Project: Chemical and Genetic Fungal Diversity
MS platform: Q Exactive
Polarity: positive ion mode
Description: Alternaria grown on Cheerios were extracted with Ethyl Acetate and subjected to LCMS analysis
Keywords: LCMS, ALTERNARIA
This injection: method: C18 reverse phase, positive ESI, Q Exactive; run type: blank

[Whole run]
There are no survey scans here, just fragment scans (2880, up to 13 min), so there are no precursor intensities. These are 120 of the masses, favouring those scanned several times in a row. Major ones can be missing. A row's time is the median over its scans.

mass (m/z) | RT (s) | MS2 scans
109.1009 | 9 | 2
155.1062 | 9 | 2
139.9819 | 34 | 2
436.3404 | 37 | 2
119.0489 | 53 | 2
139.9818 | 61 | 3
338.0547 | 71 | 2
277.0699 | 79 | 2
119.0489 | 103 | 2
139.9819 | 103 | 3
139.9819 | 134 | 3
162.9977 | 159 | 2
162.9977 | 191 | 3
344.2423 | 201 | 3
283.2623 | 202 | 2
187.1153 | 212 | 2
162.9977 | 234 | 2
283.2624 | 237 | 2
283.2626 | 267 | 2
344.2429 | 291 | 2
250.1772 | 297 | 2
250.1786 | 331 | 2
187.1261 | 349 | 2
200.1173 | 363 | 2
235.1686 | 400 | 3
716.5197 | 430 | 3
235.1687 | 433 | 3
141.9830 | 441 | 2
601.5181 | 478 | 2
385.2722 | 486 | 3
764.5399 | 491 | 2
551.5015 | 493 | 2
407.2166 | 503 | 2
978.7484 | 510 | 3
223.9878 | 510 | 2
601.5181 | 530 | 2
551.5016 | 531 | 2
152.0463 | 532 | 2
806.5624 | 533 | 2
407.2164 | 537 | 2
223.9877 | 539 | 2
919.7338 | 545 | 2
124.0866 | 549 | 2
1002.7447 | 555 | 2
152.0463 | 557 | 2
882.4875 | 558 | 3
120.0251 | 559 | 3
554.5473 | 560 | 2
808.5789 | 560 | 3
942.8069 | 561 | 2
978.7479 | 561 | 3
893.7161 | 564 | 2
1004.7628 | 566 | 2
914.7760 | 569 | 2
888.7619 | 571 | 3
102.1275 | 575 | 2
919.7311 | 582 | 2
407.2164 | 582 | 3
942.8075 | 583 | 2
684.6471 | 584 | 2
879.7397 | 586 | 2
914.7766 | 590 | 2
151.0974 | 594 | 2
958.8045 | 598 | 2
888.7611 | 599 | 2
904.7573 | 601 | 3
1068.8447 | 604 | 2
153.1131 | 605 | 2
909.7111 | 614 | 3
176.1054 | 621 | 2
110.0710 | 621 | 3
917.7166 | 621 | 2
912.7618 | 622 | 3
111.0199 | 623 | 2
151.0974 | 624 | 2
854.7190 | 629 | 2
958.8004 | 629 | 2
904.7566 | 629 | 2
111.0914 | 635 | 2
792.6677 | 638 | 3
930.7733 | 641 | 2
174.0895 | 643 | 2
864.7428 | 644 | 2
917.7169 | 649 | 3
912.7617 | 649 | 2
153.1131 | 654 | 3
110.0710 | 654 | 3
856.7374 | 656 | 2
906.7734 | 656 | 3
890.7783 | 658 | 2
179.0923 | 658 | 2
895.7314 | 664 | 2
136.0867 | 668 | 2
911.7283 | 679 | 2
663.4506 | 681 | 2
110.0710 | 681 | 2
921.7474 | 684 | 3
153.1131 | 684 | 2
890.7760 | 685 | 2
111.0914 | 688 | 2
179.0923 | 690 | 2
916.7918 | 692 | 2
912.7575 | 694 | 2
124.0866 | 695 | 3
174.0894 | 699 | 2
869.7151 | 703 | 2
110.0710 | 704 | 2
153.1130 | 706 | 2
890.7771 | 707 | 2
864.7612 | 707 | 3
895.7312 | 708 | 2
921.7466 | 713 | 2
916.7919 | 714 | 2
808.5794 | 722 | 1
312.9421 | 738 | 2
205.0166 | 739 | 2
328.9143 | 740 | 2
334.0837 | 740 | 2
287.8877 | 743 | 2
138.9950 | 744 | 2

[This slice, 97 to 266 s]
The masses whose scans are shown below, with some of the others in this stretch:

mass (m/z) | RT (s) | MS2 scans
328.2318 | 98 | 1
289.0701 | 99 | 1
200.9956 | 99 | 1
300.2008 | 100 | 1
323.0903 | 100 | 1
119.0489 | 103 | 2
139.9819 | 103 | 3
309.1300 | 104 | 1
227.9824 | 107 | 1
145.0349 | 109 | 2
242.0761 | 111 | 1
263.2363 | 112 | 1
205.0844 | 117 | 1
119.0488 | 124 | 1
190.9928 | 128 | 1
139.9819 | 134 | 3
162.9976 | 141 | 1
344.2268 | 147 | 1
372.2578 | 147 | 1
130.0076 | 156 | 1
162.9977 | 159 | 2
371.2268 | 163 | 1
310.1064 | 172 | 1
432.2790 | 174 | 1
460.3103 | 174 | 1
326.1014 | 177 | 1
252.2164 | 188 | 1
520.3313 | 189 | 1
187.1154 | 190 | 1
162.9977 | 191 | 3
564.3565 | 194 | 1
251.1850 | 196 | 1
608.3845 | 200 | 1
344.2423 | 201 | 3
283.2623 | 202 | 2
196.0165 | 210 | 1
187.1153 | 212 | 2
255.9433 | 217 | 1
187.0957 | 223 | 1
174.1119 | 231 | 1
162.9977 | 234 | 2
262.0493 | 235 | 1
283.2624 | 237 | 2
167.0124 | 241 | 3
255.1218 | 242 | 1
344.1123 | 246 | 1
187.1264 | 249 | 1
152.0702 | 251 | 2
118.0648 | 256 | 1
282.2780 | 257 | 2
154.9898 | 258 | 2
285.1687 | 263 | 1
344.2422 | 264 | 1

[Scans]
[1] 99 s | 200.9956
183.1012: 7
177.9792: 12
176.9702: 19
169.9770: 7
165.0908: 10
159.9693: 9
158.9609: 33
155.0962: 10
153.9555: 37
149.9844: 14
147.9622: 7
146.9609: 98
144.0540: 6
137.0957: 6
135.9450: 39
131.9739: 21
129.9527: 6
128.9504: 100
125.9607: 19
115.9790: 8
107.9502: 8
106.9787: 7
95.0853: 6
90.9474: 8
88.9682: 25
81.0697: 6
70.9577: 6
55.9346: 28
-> Reads as inorganic or metal-containing ion.

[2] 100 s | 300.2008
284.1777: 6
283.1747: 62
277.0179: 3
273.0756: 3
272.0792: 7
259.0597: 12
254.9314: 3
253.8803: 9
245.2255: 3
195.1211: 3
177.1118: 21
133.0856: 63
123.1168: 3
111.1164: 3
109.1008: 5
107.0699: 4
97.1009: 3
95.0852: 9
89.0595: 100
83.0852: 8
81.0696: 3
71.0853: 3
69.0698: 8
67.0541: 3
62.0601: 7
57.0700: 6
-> Likely Hexaethylene glycol, OCCOCCOCCOCCOCCOCCO (C12H26O7, [M+NH4]+). Likely class: Organooxygen compounds.
Assigned peaks: m/z 283.1747 C12H27O7+ (loss of NH3) | m/z 133.0856 C6H13O3+ | m/z 109.1008 C8H13+ | m/z 95.0852 C7H11+ | m/z 89.0595 C4H9O2+ | m/z 83.0852 C6H11+ | m/z 69.0698 C5H9+ | m/z 57.0700 C4H9+
Possible structures for C12H26O7 [M+NH4]+ (probability): Hexaethylene glycol, OCCOCCOCCOCCOCCOCCO (0.87) | none of these (0.13)

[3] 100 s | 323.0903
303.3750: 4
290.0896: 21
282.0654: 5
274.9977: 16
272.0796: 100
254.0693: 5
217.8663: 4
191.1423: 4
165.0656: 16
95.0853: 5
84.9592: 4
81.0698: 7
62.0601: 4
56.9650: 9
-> Fragments with one fitting formula: 95.0853 C7H11+, 81.0698 C6H9+. No formula scored well. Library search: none.

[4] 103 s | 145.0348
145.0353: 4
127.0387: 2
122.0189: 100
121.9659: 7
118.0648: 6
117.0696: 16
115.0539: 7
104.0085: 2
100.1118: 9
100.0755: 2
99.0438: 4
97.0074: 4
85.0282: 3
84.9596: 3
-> No formula scored well. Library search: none.

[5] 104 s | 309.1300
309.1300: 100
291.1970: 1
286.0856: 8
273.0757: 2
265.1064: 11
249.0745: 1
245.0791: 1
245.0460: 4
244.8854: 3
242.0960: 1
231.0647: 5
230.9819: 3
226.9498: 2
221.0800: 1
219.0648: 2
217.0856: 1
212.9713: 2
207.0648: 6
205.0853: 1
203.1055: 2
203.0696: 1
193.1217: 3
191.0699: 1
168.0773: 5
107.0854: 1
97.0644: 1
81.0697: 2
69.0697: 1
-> Tentative composition C14H22NaO6+. Another ion of the same compound would help confirm this.

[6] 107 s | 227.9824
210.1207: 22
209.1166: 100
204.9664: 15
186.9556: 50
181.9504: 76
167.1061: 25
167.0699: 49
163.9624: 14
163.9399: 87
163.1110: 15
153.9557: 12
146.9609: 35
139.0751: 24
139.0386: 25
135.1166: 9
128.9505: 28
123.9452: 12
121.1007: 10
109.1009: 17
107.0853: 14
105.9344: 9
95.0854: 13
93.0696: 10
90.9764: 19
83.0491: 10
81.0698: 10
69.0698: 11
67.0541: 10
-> Probably not a sample metabolite as such: iron adduct ion, FeC6H8N2O4+.

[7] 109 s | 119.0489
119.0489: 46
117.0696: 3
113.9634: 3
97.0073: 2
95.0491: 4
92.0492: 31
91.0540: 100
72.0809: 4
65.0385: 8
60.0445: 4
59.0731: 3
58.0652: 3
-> Ion formula C8H7O+; adduct and structure open.
Assigned peaks: m/z 119.0489 precursor | m/z 91.0540 C7H7+ (loss of CO) | m/z 65.0385 C5H5+ (loss of C3H2O)

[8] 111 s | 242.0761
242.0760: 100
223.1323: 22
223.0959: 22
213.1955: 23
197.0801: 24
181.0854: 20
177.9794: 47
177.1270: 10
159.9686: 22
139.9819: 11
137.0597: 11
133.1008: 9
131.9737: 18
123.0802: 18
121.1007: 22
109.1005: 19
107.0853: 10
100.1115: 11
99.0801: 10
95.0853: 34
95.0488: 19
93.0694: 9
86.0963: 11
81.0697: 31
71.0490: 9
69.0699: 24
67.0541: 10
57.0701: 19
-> Fragments with one fitting formula: 71.0490 C4H7O+, 57.0701 C4H9+. No formula scored well. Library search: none.

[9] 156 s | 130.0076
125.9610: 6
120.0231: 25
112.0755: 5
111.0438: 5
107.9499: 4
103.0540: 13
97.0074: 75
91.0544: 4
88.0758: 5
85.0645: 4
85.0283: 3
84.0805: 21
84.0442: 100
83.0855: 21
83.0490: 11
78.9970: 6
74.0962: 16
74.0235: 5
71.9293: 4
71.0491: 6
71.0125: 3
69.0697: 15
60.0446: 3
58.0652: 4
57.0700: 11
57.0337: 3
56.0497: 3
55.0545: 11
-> No formula scored well. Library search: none.

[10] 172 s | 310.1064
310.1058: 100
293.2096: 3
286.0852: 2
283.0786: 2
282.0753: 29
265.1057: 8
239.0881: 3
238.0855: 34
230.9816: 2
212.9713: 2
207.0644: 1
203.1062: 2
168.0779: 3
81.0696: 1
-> Ion C18H16NO4+, likely [M+H]+ of C18H15NO4; structure open.
Assigned peaks: m/z 310.1058 precursor | m/z 282.0753 C16H12NO4+ (loss of C2H4) | m/z 238.0855 C15H12NO2+ (loss of C3H4O2)
Possible structures for C18H15NO4 [M+H]+ (probability): ethyl 4-(1,3-dioxo-4H-isoquinolin-2-yl)benzoate, CCOC(=O)c1ccc(N2C(=O)Cc3ccccc3C2=O)cc1 (0.39) | ethyl 2-(4-hydroxyphenyl)-4-oxoquinoline-1-carboxylate, CCOC(=O)n1c(-c2ccc(O)cc2)cc(=O)c2ccccc21 (0.04) | none of these (0.57)

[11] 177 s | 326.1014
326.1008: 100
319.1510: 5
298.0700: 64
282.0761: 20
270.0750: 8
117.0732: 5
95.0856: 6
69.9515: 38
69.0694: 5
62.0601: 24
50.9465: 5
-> Tentative composition C18H16NO5+. This scan alone may not settle the call.
Assigned peaks: m/z 326.1008 precursor | m/z 298.0700 C16H12NO5+ (loss of C2H4) | m/z 282.0761 C16H12NO4+ (loss of C2H4O) | m/z 270.0750 C15H12NO4+ (loss of C3H4O) | m/z 69.0694 C5H9+ | m/z 62.0601 C2H8NO+

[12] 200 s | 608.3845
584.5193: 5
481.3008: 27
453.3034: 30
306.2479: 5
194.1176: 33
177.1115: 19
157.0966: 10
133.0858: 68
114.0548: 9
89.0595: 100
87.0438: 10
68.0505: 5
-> Ion formula C26H58NO14+; adduct and structure open. Likely class: Organooxygen compounds.
Assigned peaks: m/z 481.3008 C23H45O10+ | m/z 194.1176 C11H16NO2+ | m/z 177.1115 C8H17O4+ | m/z 133.0858 C6H13O3+ | m/z 89.0595 C4H9O2+ | m/z 87.0438 C4H7O2+

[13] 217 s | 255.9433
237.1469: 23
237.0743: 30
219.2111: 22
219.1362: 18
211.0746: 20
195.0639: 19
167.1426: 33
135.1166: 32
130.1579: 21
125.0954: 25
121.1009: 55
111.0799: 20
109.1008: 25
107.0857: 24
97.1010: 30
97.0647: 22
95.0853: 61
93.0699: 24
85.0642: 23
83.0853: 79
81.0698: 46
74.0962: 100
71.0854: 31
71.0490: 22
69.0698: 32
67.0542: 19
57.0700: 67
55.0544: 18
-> Fragments with one fitting formula: 55.0544 C4H7+. No formula scored well. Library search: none.

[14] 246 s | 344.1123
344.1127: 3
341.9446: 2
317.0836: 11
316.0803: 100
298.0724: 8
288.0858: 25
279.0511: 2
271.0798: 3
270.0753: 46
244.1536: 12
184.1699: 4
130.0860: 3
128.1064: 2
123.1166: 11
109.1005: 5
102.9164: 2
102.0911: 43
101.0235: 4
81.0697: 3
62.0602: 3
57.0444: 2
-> Tentative composition C18H18NO6+.
Assigned peaks: m/z 344.1127 precursor | m/z 316.0803 C16H14NO6+ (loss of C2H4) | m/z 288.0858 C15H14NO5+ (loss of C3H4O) | m/z 270.0753 C15H12NO4+ (loss of C3H6O2) | m/z 109.1005 C8H13+

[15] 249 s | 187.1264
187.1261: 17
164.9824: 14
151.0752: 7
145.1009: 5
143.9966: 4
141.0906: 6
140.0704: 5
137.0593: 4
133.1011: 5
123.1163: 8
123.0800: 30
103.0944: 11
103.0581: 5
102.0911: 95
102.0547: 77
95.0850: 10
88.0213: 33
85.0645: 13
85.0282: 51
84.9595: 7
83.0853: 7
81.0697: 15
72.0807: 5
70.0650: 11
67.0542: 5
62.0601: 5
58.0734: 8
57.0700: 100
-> Fragments with one fitting formula: 123.1163 C9H15+, 95.0850 C7H11+, 83.0853 C6H11+, 81.0697 C6H9+, 70.0650 C4H8N+, 57.0700 C4H9+. No formula scored well. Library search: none.

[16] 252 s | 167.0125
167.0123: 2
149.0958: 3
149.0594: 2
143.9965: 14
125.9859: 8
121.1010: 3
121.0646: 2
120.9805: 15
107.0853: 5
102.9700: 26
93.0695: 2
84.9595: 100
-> Reads as inorganic or metal-containing ion.

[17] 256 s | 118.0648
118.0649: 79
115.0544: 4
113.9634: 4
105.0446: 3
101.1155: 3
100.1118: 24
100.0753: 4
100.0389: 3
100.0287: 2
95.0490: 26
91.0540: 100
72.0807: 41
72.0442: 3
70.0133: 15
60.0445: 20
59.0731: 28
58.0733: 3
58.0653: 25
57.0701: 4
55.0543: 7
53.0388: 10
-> Tentative composition C8H8N+.

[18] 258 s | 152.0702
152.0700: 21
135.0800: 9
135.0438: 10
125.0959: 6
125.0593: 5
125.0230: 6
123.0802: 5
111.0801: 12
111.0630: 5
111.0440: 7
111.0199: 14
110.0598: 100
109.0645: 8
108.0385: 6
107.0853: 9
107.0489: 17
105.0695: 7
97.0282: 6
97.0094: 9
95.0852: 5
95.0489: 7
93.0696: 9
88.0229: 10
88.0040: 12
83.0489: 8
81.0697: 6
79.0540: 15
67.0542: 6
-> Ion C8H10NO2+, likely [M+H]+ of C8H9NO2; structure open.
Assigned peaks: m/z 152.0700 precursor | m/z 135.0438 C8H7O2+ (loss of NH3) | m/z 125.0593 C7H9O2+ (loss of HCN) | m/z 111.0440 C6H7O2+ (loss of C2H3N) | m/z 110.0598 C6H8NO+ (loss of C2H2O) | m/z 109.0645 C7H9O+ (loss of HNCO) | m/z 107.0489 C7H7O+ (loss of CH3NO) | m/z 97.0282 C5H5O2+ (loss of C3H5N) | m/z 95.0489 C6H7O+ (loss of C2H3NO) | m/z 93.0696 C7H9+ (loss of CHNO2) | m/z 83.0489 C5H7O+ (loss of C3H3NO) | m/z 81.0697 C6H9+ (loss of C2HNO2) | m/z 79.0540 C6H7+ (loss of C2H3NO2) | m/z 67.0542 C5H7+ (loss of C3H3NO2)
Possible structures for C8H9NO2 [M+H]+ (probability): Acetaminophen, CC(=O)Nc1ccc(O)cc1 (0.33) | 2-Acetamidophenol, CC(=O)Nc1ccccc1O (0.14) | 3-Acetamidophenol, CC(=O)Nc1cccc(O)c1 (0.08) | none of these (0.45)

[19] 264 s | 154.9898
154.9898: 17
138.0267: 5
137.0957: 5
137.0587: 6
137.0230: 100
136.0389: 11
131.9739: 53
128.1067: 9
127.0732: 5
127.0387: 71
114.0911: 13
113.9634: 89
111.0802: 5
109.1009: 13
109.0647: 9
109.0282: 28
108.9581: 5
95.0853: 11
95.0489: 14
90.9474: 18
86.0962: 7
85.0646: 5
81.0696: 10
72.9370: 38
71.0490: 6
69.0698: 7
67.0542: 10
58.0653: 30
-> Probably not a sample metabolite as such: iron adduct ion, FeC4H7N2O+.

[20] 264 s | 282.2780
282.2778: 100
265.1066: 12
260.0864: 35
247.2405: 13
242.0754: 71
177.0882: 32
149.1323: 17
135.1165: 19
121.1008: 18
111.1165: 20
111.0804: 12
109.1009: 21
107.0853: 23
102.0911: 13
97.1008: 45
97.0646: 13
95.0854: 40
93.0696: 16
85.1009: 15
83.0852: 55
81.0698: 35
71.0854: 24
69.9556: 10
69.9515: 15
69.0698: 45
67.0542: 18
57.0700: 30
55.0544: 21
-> Ion formula C18H36NO+; adduct and structure open. Likely class: Fatty Acyls.
Assigned peaks: m/z 282.2778 precursor | m/z 247.2405 C18H31+ (loss of H2O + NH3) | m/z 149.1323 C11H17+ | m/z 135.1165 C10H15+ | m/z 121.1008 C9H13+ | m/z 111.1165 C8H15+ | m/z 111.0804 C7H11O+ | m/z 109.1009 C8H13+ | m/z 107.0853 C8H11+ | m/z 102.0911 C5H12NO+ | m/z 97.1008 C7H13+ | m/z 97.0646 C6H9O+ | m/z 95.0854 C7H11+ | m/z 93.0696 C7H9+ | m/z 85.1009 C6H13+ | m/z 83.0852 C6H11+ | m/z 81.0698 C6H9+ | m/z 71.0854 C5H11+ | m/z 69.0698 C5H9+ | m/z 67.0542 C5H7+ | m/z 57.0700 C4H9+ | m/z 55.0544 C4H7+

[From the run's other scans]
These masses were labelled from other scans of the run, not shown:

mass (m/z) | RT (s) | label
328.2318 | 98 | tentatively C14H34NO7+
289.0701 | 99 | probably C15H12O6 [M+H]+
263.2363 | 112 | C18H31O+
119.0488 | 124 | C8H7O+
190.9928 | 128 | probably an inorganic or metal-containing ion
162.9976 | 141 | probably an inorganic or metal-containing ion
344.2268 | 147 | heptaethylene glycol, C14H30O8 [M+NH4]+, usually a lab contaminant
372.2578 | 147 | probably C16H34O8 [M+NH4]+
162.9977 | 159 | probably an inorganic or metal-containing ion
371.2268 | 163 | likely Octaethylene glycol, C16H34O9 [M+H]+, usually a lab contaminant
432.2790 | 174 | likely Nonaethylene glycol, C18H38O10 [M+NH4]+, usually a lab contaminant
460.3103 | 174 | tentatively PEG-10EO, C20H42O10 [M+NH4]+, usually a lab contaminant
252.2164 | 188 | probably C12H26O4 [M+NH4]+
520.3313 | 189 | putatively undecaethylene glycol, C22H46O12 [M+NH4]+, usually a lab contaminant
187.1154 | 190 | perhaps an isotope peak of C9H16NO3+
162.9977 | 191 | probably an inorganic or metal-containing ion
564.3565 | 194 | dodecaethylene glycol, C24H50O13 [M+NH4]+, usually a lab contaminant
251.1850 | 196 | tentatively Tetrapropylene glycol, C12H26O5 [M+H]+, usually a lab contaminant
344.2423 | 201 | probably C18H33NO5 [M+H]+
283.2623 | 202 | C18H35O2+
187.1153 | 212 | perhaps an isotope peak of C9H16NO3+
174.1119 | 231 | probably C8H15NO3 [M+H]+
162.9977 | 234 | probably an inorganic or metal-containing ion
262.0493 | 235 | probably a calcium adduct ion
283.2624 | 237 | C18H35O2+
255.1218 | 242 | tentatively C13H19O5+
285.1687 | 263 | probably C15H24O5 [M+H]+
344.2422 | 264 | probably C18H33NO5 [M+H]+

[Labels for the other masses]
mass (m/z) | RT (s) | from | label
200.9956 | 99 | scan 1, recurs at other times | probably an inorganic or metal-containing ion (perhaps background, or a peak's tail)
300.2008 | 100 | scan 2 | likely Hexaethylene glycol, C12H26O7 [M+NH4]+, usually a lab contaminant
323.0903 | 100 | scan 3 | unlabelled
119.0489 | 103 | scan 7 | C8H7O+
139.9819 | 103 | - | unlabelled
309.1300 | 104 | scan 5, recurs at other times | tentatively C14H22NaO6+ (perhaps background, or a peak's tail)
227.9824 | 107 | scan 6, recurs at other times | probably an iron adduct ion (perhaps background, or a peak's tail)
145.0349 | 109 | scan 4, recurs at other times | unlabelled (perhaps background, or a peak's tail)
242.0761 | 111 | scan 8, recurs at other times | unlabelled (perhaps background, or a peak's tail)
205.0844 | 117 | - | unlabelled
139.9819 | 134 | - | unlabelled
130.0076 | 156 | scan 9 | unlabelled
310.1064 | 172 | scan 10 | probably C18H15NO4 [M+H]+
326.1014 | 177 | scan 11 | tentatively C18H16NO5+
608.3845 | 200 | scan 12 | C26H58NO14+
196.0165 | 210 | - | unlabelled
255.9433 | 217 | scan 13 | unlabelled
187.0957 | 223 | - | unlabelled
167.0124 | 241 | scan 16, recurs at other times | probably an inorganic or metal-containing ion (perhaps background, or a peak's tail)
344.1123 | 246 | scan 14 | tentatively C18H18NO6+
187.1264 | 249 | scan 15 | unlabelled
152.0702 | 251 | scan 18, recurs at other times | probably C8H9NO2 [M+H]+ (perhaps background, or a peak's tail)
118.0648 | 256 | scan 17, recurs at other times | tentatively C8H8N+ (perhaps background, or a peak's tail)
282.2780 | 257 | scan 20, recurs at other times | C18H36NO+ (perhaps background, or a peak's tail)
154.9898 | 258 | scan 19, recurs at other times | probably an iron adduct ion (perhaps background, or a peak's tail)